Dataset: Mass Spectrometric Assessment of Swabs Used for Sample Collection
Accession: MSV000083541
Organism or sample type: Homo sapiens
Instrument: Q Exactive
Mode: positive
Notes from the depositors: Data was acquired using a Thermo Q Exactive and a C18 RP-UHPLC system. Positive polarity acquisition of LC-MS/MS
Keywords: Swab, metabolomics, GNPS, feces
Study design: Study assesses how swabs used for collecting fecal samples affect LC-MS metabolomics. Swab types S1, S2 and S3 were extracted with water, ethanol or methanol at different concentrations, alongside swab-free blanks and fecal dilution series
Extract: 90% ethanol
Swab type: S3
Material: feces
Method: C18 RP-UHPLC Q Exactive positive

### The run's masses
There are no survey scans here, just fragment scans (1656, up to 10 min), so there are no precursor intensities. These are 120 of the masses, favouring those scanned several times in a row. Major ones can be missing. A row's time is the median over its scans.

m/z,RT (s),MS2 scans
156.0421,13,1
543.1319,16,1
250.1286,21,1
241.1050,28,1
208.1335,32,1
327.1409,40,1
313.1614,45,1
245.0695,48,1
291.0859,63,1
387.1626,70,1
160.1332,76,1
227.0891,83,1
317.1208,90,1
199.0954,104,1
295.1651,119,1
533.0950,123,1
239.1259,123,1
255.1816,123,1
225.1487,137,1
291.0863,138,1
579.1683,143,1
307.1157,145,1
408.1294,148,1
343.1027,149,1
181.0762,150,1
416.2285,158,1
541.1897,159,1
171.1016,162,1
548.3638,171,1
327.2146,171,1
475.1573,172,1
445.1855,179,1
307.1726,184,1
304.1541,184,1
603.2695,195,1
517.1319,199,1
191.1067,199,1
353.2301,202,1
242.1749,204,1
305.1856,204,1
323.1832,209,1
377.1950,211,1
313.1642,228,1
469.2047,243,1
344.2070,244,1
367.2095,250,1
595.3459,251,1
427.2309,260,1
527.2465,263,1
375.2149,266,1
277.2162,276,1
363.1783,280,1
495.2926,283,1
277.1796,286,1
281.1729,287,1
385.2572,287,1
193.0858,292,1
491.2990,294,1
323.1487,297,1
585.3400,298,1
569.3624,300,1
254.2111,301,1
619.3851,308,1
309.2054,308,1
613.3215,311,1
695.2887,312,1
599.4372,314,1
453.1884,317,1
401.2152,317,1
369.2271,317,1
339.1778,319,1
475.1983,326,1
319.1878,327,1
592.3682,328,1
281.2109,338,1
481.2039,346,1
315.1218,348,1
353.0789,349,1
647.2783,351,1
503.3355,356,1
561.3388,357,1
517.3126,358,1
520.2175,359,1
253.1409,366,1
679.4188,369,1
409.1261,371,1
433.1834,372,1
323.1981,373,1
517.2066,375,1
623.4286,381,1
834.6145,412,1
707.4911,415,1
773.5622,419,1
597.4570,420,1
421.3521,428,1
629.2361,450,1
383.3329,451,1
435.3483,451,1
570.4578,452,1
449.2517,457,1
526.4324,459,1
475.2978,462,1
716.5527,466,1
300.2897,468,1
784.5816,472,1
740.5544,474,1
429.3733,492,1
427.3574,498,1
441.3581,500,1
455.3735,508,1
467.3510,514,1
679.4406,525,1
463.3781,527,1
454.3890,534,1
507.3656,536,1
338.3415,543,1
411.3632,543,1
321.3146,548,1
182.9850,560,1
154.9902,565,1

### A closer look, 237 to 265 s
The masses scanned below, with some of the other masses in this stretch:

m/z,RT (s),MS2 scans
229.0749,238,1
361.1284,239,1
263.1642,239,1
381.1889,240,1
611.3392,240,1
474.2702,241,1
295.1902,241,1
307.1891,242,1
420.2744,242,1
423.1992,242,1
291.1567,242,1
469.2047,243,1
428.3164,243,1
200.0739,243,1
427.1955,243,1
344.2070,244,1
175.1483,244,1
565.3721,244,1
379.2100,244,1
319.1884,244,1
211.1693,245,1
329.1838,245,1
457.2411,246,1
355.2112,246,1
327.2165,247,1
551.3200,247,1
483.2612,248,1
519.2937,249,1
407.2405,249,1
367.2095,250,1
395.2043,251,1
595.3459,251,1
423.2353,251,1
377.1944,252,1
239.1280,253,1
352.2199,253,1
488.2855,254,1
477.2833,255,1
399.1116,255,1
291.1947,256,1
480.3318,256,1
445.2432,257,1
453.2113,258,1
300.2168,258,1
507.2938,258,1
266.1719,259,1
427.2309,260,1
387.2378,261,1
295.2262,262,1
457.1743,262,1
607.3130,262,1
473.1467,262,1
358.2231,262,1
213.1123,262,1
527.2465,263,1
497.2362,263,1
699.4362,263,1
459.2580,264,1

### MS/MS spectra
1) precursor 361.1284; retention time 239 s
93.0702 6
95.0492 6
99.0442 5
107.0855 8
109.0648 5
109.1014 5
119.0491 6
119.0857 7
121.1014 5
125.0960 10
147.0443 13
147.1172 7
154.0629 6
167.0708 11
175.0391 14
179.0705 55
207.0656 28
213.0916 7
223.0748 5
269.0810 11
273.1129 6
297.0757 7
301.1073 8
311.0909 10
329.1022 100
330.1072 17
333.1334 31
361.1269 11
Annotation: Likely formula C19H20O7 ([M+H]+, ion C19H21O7+). Estimated probability 0.75.
Peak assignments: 93.0702 C7H9+; 95.0492 C6H7O+; 99.0442 C5H7O2+; 107.0855 C8H11+; 109.0648 C7H9O+; 109.1014 C8H13+; 119.0491 C8H7O+; 119.0857 C9H11+; 125.0960 C8H13O+; 147.0443 C9H7O2+; 147.1172 C11H15+; 167.0708 C9H11O3+; 175.0391 C10H7O3+; 179.0705 C10H11O3+; 207.0656 C11H11O4+; 213.0916 C14H13O2+; 223.0748 C15H11O2+; 269.0810 C16H13O4+; 273.1129 C16H17O4+; 297.0757 C17H13O5+; 301.1073 C17H17O5+; 311.0909 C18H15O5+; 329.1022 C18H17O6+; 333.1334 C18H21O6+; 361.1269 C19H21O7+ precursor

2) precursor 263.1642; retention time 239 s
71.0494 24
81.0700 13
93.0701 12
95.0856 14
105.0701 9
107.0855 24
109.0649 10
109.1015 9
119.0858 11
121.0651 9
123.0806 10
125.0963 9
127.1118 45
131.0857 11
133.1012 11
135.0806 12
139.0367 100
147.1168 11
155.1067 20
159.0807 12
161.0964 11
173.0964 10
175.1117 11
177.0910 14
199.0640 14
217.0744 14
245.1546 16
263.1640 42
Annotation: Composition C16H23O3+; not identified further. Estimated probability 1.00.
Peak assignments: 71.0494 C4H7O+; 81.0700 C6H9+; 93.0701 C7H9+; 95.0856 C7H11+; 105.0701 C8H9+; 107.0855 C8H11+; 109.0649 C7H9O+; 109.1015 C8H13+; 119.0858 C9H11+; 121.0651 C8H9O+; 123.0806 C8H11O+; 125.0963 C8H13O+; 127.1118 C8H15O+; 131.0857 C10H11+; 133.1012 C10H13+; 135.0806 C9H11O+; 147.1168 C11H15+; 155.1067 C9H15O2+; 159.0807 C11H11O+; 161.0964 C11H13O+; 173.0964 C12H13O+; 175.1117 C12H15O+; 177.0910 C11H13O2+; 245.1546 C16H21O2+; 263.1640 C16H23O3+ precursor

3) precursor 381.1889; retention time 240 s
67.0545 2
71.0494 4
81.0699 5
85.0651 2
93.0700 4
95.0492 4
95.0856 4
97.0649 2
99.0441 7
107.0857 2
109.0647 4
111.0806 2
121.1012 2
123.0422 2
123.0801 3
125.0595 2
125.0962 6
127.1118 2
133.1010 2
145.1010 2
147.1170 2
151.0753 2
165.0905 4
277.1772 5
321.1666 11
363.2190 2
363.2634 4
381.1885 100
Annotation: Low-mass fragments fit 147.1170 C11H15+, 145.1010 C11H13+, 133.1010 C10H13+, 127.1118 C8H15O+, 125.0962 C8H13O+, 111.0806 C7H11O+, 107.0857 C8H11+, 99.0441 C5H7O2+, 97.0649 C6H9O+, 95.0856 C7H11+, 95.0492 C6H7O+, 93.0700 C7H9+, 85.0651 C5H9O+, 81.0699 C6H9+, 71.0494 C4H7O+, 67.0545 C5H7+. Ranked ion formulas (unconfirmed): C18H30NaO7+, score 0.28; C24H29O2S+, score 0.10. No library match.

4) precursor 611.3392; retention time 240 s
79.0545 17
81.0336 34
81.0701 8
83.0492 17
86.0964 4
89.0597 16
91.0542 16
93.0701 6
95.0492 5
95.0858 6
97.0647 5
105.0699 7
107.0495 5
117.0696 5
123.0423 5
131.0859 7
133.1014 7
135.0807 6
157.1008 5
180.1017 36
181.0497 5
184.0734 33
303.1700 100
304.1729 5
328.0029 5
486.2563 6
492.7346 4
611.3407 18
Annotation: Low-mass fragments fit 135.0807 C9H11O+, 133.1014 C10H13+, 131.0859 C10H11+, 107.0495 C7H7O+, 105.0699 C8H9+, 95.0858 C7H11+, 95.0492 C6H7O+, 93.0701 C7H9+, 91.0542 C7H7+, 89.0597 C4H9O2+, 83.0492 C5H7O+, 81.0701 C6H9+, 81.0336 C5H5O+, 79.0545 C6H7+. Commonly read as 91.0542 (benzyl or tropylium), 89.0597 (polyethylene glycol unit), though other structures fit. Ranked ion formulas (unconfirmed): C27H51N2O13+, score 0.16. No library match.

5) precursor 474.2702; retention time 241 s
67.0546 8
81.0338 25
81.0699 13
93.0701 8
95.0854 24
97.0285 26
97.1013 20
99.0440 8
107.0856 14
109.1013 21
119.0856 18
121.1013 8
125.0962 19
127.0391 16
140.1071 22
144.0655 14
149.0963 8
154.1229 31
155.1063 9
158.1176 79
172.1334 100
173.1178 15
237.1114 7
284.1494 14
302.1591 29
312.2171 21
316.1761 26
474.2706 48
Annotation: Ion formula probably C23H40NO9+. Another ion of the same compound would help confirm this. Estimated probability 0.53.
Peak assignments: 67.0546 C5H7+; 81.0338 C5H5O+; 81.0699 C6H9+; 93.0701 C7H9+; 95.0854 C7H11+; 97.0285 C5H5O2+; 97.1013 C7H13+; 99.0440 C5H7O2+; 107.0856 C8H11+; 109.1013 C8H13+; 119.0856 C9H11+; 125.0962 C8H13O+; 127.0391 C6H7O3+; 140.1071 C8H14NO+; 144.0655 C6H10NO3+; 149.0963 C10H13O+; 154.1229 C9H16NO+; 155.1063 C9H15O2+; 158.1176 C8H16NO2+; 172.1334 C9H18NO2+; 173.1178 C9H17O3+; 237.1114 C13H17O4+; 284.1494 C14H22NO5+; 302.1591 C14H24NO6+; 312.2171 C17H30NO4+; 316.1761 C15H26NO6+; 474.2706 C23H40NO9+ precursor

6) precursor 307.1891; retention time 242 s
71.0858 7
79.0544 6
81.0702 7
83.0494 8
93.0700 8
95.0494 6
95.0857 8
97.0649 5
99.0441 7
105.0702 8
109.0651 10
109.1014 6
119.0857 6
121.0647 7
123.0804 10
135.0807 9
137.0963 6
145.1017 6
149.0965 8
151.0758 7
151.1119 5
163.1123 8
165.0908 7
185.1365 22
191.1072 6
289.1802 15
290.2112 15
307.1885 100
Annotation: Low-mass fragments fit 163.1123 C11H15O+, 151.1119 C10H15O+, 149.0965 C10H13O+, 145.1017 C11H13+, 137.0963 C9H13O+, 135.0807 C9H11O+, 123.0804 C8H11O+, 119.0857 C9H11+, 109.1014 C8H13+, 109.0651 C7H9O+, 105.0702 C8H9+, 99.0441 C5H7O2+, 97.0649 C6H9O+, 95.0857 C7H11+, 95.0494 C6H7O+, 93.0700 C7H9+, 83.0494 C5H7O+, 81.0702 C6H9+, 79.0544 C6H7+, 71.0858 C5H11+. Formula: undetermined. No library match.

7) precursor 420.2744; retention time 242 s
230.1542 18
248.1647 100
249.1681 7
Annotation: Ranked ion formulas (unconfirmed): C24H38NO5+, score 0.76. Under C24H38NO5+: assigned ions: 248.1647 C15H22NO2+, 230.1542 C15H20NO+. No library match.

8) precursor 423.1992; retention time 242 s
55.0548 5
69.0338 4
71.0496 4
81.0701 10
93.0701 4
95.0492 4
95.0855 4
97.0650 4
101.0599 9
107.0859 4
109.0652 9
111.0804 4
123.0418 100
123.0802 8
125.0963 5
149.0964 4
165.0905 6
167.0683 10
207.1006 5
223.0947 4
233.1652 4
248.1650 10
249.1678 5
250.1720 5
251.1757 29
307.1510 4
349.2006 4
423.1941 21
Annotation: Ion formula probably C20H32NaO8+. Another ion of the same compound would help confirm this. Estimated probability 0.88.
Peak assignments: 55.0548 C4H7+; 81.0701 C6H9+; 93.0701 C7H9+; 95.0492 C6H7O+; 101.0599 C5H9O2+; 107.0859 C8H11+; 109.0652 C7H9O+; 111.0804 C7H11O+; 123.0418 C5H8NaO2+; 123.0802 C8H11O+; 125.0963 C8H13O+; 165.0905 C10H13O2+; 167.0683 C7H12NaO3+; 223.0947 C10H16NaO4+; 307.1510 C15H24NaO5+

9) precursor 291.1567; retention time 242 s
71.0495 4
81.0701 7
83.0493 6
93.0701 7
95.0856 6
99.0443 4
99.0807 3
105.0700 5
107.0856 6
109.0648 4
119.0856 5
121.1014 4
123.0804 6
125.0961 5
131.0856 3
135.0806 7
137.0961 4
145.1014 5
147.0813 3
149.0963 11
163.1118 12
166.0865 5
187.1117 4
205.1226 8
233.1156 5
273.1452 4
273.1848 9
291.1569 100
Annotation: Ion formula probably C15H24NaO4+. Estimated probability 0.54.
Peak assignments: 71.0495 C4H7O+; 81.0701 C6H9+; 83.0493 C5H7O+; 93.0701 C7H9+; 95.0856 C7H11+; 99.0443 C5H7O2+; 99.0807 C6H11O+; 105.0700 C8H9+; 107.0856 C8H11+; 109.0648 C7H9O+; 119.0856 C9H11+; 123.0804 C8H11O+; 125.0961 C8H13O+; 131.0856 C10H11+; 135.0806 C9H11O+; 137.0961 C9H13O+; 145.1014 C11H13+; 147.0813 C10H11O+; 149.0963 C10H13O+; 163.1118 C11H15O+; 187.1117 C13H15O+; 205.1226 C13H17O2+; 233.1156 C12H18NaO3+; 273.1452 C15H22NaO3+; 291.1569 C15H24NaO4+ precursor

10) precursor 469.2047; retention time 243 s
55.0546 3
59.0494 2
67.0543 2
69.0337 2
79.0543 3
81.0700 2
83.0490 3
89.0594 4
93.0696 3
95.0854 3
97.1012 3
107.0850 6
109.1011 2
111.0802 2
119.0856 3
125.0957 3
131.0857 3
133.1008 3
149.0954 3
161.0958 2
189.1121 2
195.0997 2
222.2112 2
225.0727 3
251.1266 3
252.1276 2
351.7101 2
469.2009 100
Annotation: Low-mass fragments fit 133.1008 C10H13+, 131.0857 C10H11+, 119.0856 C9H11+, 109.1011 C8H13+, 107.0850 C8H11+, 97.1012 C7H13+, 95.0854 C7H11+, 93.0696 C7H9+, 89.0594 C4H9O2+, 81.0700 C6H9+, 79.0543 C6H7+, 69.0337 C4H5O+, 67.0543 C5H7+, 59.0494 C3H7O+, 55.0546 C4H7+. Commonly read as 89.0594 (polyethylene glycol unit), though other structures fit. Formula: undetermined. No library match.

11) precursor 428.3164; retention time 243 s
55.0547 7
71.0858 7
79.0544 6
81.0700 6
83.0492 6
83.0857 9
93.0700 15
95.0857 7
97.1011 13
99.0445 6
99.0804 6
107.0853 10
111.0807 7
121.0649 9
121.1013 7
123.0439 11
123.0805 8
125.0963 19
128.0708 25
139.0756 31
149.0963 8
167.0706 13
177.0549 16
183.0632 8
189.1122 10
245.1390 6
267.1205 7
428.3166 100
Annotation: Ion formula probably C27H42NO3+. A better scan would help confirm this. Estimated probability 0.73.
Peak assignments: 55.0547 C4H7+; 71.0858 C5H11+; 79.0544 C6H7+; 81.0700 C6H9+; 83.0492 C5H7O+; 83.0857 C6H11+; 93.0700 C7H9+; 95.0857 C7H11+; 97.1011 C7H13+; 99.0445 C5H7O2+; 99.0804 C6H11O+; 107.0853 C8H11+; 111.0807 C7H11O+; 121.0649 C8H9O+; 123.0439 C7H7O2+; 123.0805 C8H11O+; 125.0963 C8H13O+; 128.0708 C6H10NO2+; 139.0756 C8H11O2+; 149.0963 C10H13O+; 167.0706 C9H11O3+; 177.0549 C10H9O3+; 428.3166 C27H42NO3+ precursor

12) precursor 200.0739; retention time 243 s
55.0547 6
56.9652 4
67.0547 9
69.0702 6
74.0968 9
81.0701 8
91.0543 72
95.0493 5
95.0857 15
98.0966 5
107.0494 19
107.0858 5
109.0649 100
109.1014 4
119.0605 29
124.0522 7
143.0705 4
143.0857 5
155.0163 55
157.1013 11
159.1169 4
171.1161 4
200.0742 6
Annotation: Composition C9H14NO2S+; not identified further. Estimated probability 1.00. Class: Benzene and substituted derivatives.
Peak assignments: 55.0547 C4H7+; 67.0547 C5H7+; 69.0702 C5H9+; 81.0701 C6H9+; 91.0543 C7H7+; 95.0493 C6H7O+; 95.0857 C7H11+; 98.0966 C6H12N+; 107.0494 C7H7O+; 107.0858 C8H11+; 109.0649 C7H9O+; 109.1014 C8H13+; 155.0163 C7H7O2S+; 200.0742 C9H14NO2S+ precursor

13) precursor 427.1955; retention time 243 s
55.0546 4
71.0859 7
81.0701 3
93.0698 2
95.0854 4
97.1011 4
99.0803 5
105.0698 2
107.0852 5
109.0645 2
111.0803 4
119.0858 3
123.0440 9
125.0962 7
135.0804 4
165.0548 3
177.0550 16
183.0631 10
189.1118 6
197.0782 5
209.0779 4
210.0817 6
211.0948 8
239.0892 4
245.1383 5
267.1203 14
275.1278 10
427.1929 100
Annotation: Ion formula probably C19H32NaO9+. A better scan would help confirm this. Estimated probability 0.63.
Peak assignments: 55.0546 C4H7+; 71.0859 C5H11+; 81.0701 C6H9+; 93.0698 C7H9+; 95.0854 C7H11+; 97.1011 C7H13+; 99.0803 C6H11O+; 105.0698 C8H9+; 107.0852 C8H11+; 109.0645 C7H9O+; 111.0803 C7H11O+; 119.0858 C9H11+; 123.0440 C7H7O2+; 125.0962 C8H13O+; 135.0804 C9H11O+; 165.0548 C9H9O3+; 177.0550 C10H9O3+; 183.0631 C7H12NaO4+; 189.1118 C9H17O4+; 197.0782 C8H14NaO4+; 209.0779 C9H14NaO4+; 211.0948 C9H16NaO4+; 239.0892 C10H16NaO5+; 245.1383 C12H21O5+; 267.1203 C12H20NaO5+; 275.1278 C16H19O4+; 427.1929 C19H32NaO9+ precursor

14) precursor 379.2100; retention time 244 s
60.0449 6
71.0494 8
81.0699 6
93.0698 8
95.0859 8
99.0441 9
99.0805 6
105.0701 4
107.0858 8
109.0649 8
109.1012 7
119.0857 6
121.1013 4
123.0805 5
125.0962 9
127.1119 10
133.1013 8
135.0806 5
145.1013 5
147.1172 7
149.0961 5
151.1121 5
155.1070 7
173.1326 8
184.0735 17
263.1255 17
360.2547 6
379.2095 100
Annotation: Low-mass fragments fit 173.1326 C13H17+, 155.1070 C9H15O2+, 151.1121 C10H15O+, 149.0961 C10H13O+, 147.1172 C11H15+, 145.1013 C11H13+, 135.0806 C9H11O+, 133.1013 C10H13+, 127.1119 C8H15O+, 125.0962 C8H13O+, 123.0805 C8H11O+, 119.0857 C9H11+, 109.1012 C8H13+, 109.0649 C7H9O+, 107.0858 C8H11+, 105.0701 C8H9+, 99.0805 C6H11O+, 99.0441 C5H7O2+, 95.0859 C7H11+, 93.0698 C7H9+, 81.0699 C6H9+, 71.0494 C4H7O+, 60.0449 C2H6NO+. Formula: undetermined. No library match.

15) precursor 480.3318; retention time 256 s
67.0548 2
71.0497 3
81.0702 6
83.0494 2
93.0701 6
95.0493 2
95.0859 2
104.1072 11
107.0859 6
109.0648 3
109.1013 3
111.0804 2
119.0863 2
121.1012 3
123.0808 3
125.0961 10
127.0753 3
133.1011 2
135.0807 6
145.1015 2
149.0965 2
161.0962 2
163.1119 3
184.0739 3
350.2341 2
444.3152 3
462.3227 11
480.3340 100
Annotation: The ion is best explained as C27H46NO6+.
Peak assignments: 67.0548 C5H7+; 71.0497 C4H7O+; 81.0702 C6H9+; 83.0494 C5H7O+; 93.0701 C7H9+; 95.0493 C6H7O+; 95.0859 C7H11+; 104.1072 C5H14NO+; 107.0859 C8H11+; 109.0648 C7H9O+; 109.1013 C8H13+; 111.0804 C7H11O+; 119.0863 C9H11+; 123.0808 C8H11O+; 125.0961 C8H13O+; 127.0753 C7H11O2+; 133.1011 C10H13+; 135.0807 C9H11O+; 145.1015 C11H13+; 149.0965 C10H13O+; 161.0962 C11H13O+; 163.1119 C11H15O+; 350.2341 C20H32NO4+; 462.3227 C27H44NO5+; 480.3340 C27H46NO6+ precursor

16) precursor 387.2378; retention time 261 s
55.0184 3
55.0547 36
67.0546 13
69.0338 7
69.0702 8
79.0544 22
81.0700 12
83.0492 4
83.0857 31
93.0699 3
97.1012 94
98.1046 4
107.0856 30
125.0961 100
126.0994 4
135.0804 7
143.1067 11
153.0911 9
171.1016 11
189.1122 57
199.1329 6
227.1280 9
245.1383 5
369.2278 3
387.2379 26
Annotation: Composition C20H35O7+; not identified further. Estimated probability 1.00.
Peak assignments: 55.0547 C4H7+; 67.0546 C5H7+; 69.0338 C4H5O+; 69.0702 C5H9+; 79.0544 C6H7+; 81.0700 C6H9+; 83.0857 C6H11+; 97.1012 C7H13+; 107.0856 C8H11+; 125.0961 C8H13O+; 135.0804 C9H11O+; 143.1067 C8H15O2+; 153.0911 C9H13O2+; 171.1016 C9H15O3+; 189.1122 C9H17O4+; 199.1329 C11H19O3+; 227.1280 C12H19O4+; 245.1383 C12H21O5+; 387.2379 C20H35O7+ precursor

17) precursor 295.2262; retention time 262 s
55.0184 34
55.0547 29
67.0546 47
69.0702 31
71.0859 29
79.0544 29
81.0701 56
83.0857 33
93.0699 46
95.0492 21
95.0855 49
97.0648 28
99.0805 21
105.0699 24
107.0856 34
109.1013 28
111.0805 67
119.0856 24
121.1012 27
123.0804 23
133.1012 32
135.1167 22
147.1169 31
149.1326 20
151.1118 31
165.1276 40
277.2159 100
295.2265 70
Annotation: Composition C18H31O3+; not identified further. Estimated probability 1.00.
Peak assignments: 55.0184 C3H3O+; 55.0547 C4H7+; 67.0546 C5H7+; 69.0702 C5H9+; 71.0859 C5H11+; 79.0544 C6H7+; 81.0701 C6H9+; 83.0857 C6H11+; 93.0699 C7H9+; 95.0492 C6H7O+; 95.0855 C7H11+; 97.0648 C6H9O+; 99.0805 C6H11O+; 105.0699 C8H9+; 107.0856 C8H11+; 109.1013 C8H13+; 111.0805 C7H11O+; 119.0856 C9H11+; 123.0804 C8H11O+; 133.1012 C10H13+; 135.1167 C10H15+; 147.1169 C11H15+; 149.1326 C11H17+; 151.1118 C10H15O+; 165.1276 C11H17O+; 277.2159 C18H29O2+; 295.2265 C18H31O3+ precursor

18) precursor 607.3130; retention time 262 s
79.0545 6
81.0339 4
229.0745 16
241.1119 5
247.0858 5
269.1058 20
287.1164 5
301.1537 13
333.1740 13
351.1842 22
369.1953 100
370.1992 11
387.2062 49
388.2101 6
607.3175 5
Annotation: Likely formula C33H42N4O7 ([M+H]+, ion C33H43N4O7+). A better scan would help confirm this. Estimated probability 0.72.
Peak assignments: 79.0545 C6H7+; 81.0339 C5H5O+; 229.0745 C13H11NO3+•; 247.0858 C16H11N2O+; 269.1058 C16H15NO3+•; 301.1537 C17H21N2O3+; 333.1740 C22H23NO2+•; 351.1842 C22H25NO3+•; 369.1953 C25H25N2O+; 387.2062 C25H27N2O2+; 607.3175 C33H43N4O7+ precursor

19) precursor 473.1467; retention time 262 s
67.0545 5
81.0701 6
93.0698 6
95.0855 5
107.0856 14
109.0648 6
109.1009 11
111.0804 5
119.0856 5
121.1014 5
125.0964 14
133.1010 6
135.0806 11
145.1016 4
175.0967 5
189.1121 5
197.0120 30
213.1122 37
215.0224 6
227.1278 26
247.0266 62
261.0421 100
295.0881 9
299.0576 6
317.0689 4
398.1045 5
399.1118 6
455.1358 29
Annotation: Mass differences fit H2O to 455.1358. Low-mass fragments fit 135.0806 C9H11O+, 133.1010 C10H13+, 125.0964 C8H13O+, 119.0856 C9H11+, 109.1009 C8H13+, 109.0648 C7H9O+, 107.0856 C8H11+, 93.0698 C7H9+, 81.0701 C6H9+. Ranked ion formulas (unconfirmed): C28H22N2NaO4+, score 0.27; C21H29O10S+, score 0.22. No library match.

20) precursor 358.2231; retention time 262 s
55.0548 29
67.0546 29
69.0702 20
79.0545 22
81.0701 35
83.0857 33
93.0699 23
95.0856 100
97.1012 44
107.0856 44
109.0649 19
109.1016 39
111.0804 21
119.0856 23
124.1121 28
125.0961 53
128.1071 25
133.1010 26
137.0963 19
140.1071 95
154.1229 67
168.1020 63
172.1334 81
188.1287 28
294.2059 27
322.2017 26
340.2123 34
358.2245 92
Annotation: Level 4: C18H31NO6 | [M+H]+.
Peak assignments: 55.0548 C4H7+; 67.0546 C5H7+; 69.0702 C5H9+; 79.0545 C6H7+; 81.0701 C6H9+; 83.0857 C6H11+; 93.0699 C7H9+; 95.0856 C7H11+; 97.1012 C7H13+; 107.0856 C8H11+; 109.0649 C7H9O+; 109.1016 C8H13+; 111.0804 C7H11O+; 119.0856 C9H11+; 124.1121 C8H14N+; 125.0961 C8H13O+; 128.1071 C7H14NO+; 133.1010 C10H13+; 137.0963 C9H13O+; 140.1071 C8H14NO+; 154.1229 C9H16NO+; 168.1020 C9H14NO2+; 172.1334 C9H18NO2+; 188.1287 C9H18NO3+; 294.2059 C17H28NO3+; 322.2017 C18H28NO4+; 340.2123 C18H30NO5+; 358.2245 C18H32NO6+ precursor

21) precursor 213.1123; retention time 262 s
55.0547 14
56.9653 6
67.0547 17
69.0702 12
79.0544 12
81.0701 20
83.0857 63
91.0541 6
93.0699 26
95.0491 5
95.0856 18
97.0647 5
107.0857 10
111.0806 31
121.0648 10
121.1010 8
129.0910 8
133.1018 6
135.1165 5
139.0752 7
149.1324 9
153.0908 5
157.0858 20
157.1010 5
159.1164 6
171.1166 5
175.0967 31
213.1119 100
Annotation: Likely formula C11H16O4 ([M+H]+, ion C11H17O4+). Estimated probability 0.74.
Peak assignments: 55.0547 C4H7+; 67.0547 C5H7+; 69.0702 C5H9+; 79.0544 C6H7+; 81.0701 C6H9+; 83.0857 C6H11+; 91.0541 C7H7+; 93.0699 C7H9+; 95.0491 C6H7O+; 95.0856 C7H11+; 97.0647 C6H9O+; 107.0857 C8H11+; 111.0806 C7H11O+; 121.0648 C8H9O+; 129.0910 C7H13O2+; 133.1018 C10H13+; 135.1165 C10H15+; 139.0752 C8H11O2+; 153.0908 C9H13O2+; 157.0858 C8H13O3+; 175.0967 C8H15O4+; 213.1119 C11H17O4+ precursor
Possible structures (probability): 8-oxo-8-prop-2-ynoxyoctanoic acid, C#CCOC(=O)CCCCCCC(=O)O as [M+H]+: 0.25; 8-(oxiran-2-ylmethoxy)-8-oxooctanoic acid, O=C(O)CCCCCCC(=O)OCC1CO1 as [M+H-H2O]+: 0.07; something else: 0.68

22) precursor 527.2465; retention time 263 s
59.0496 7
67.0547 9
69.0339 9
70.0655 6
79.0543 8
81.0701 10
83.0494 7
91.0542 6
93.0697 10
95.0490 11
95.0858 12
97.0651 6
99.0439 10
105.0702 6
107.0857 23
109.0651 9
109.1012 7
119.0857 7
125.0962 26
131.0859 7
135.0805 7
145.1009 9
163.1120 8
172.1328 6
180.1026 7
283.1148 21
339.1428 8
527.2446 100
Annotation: Low-mass fragments fit 163.1120 C11H15O+, 145.1009 C11H13+, 135.0805 C9H11O+, 131.0859 C10H11+, 125.0962 C8H13O+, 119.0857 C9H11+, 109.1012 C8H13+, 109.0651 C7H9O+, 107.0857 C8H11+, 105.0702 C8H9+, 97.0651 C6H9O+, 95.0858 C7H11+, 93.0697 C7H9+, 91.0542 C7H7+, 83.0494 C5H7O+, 81.0701 C6H9+, 79.0543 C6H7+, 70.0655 C4H8N+, 69.0339 C4H5O+, 67.0547 C5H7+, 59.0496 C3H7O+. Commonly read as 91.0542 (benzyl or tropylium), 70.0655 (proline immonium), though other structures fit. Formula: undetermined. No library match.

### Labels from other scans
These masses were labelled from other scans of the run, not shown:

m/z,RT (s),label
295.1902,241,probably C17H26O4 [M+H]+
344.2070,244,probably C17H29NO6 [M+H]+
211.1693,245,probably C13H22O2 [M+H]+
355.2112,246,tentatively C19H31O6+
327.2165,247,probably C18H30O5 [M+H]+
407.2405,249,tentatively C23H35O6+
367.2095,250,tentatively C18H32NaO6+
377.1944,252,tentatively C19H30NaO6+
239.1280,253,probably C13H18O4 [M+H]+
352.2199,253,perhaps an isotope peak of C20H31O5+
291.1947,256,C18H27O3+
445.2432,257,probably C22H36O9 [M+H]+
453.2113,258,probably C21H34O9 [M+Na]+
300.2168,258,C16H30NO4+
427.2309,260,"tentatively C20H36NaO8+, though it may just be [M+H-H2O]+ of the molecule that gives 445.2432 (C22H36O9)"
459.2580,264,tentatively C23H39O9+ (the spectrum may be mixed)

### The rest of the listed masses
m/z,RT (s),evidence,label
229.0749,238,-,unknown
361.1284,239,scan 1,probably C19H20O7 [M+H]+
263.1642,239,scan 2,C16H23O3+
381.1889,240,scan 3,unknown
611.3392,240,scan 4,unknown
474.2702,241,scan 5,tentatively C23H40NO9+
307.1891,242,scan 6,unknown
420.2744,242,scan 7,unknown
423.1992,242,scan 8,tentatively C20H32NaO8+
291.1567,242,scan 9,"tentatively C15H24NaO4+, in a PEG-type series, so probably a contaminant"
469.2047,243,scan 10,unknown
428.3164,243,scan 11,tentatively C27H42NO3+
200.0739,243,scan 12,C9H14NO2S+
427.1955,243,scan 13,tentatively C19H32NaO9+
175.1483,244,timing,probably [M+H-2H2O]+ of the molecule that gives 211.1693 (C13H22O2)
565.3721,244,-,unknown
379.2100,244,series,"likely a PEG-type polymer or detergent, one of a series 44.026 Da apart in neutral mass"
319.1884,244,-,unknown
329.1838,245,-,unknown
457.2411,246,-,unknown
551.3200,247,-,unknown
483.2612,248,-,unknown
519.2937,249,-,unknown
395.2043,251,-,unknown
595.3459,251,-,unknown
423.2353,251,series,"likely a PEG-type polymer or detergent, one of a series 44.026 Da apart in neutral mass"
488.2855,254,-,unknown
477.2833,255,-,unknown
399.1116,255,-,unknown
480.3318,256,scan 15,C27H46NO6+
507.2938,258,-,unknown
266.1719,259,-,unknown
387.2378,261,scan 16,C20H35O7+
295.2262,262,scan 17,C18H31O3+
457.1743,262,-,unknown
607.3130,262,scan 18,probably C33H42N4O7 [M+H]+
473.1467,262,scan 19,unknown
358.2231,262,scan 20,probably C18H31NO6 [M+H]+
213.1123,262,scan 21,probably C11H16O4 [M+H]+
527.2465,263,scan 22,unknown
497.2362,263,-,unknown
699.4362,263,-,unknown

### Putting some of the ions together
- At 245 s, 2 masses probably come from one molecule, C13H22O2: 211.1693 [M+H]+ and 175.1483 [M+H-2H2O]+.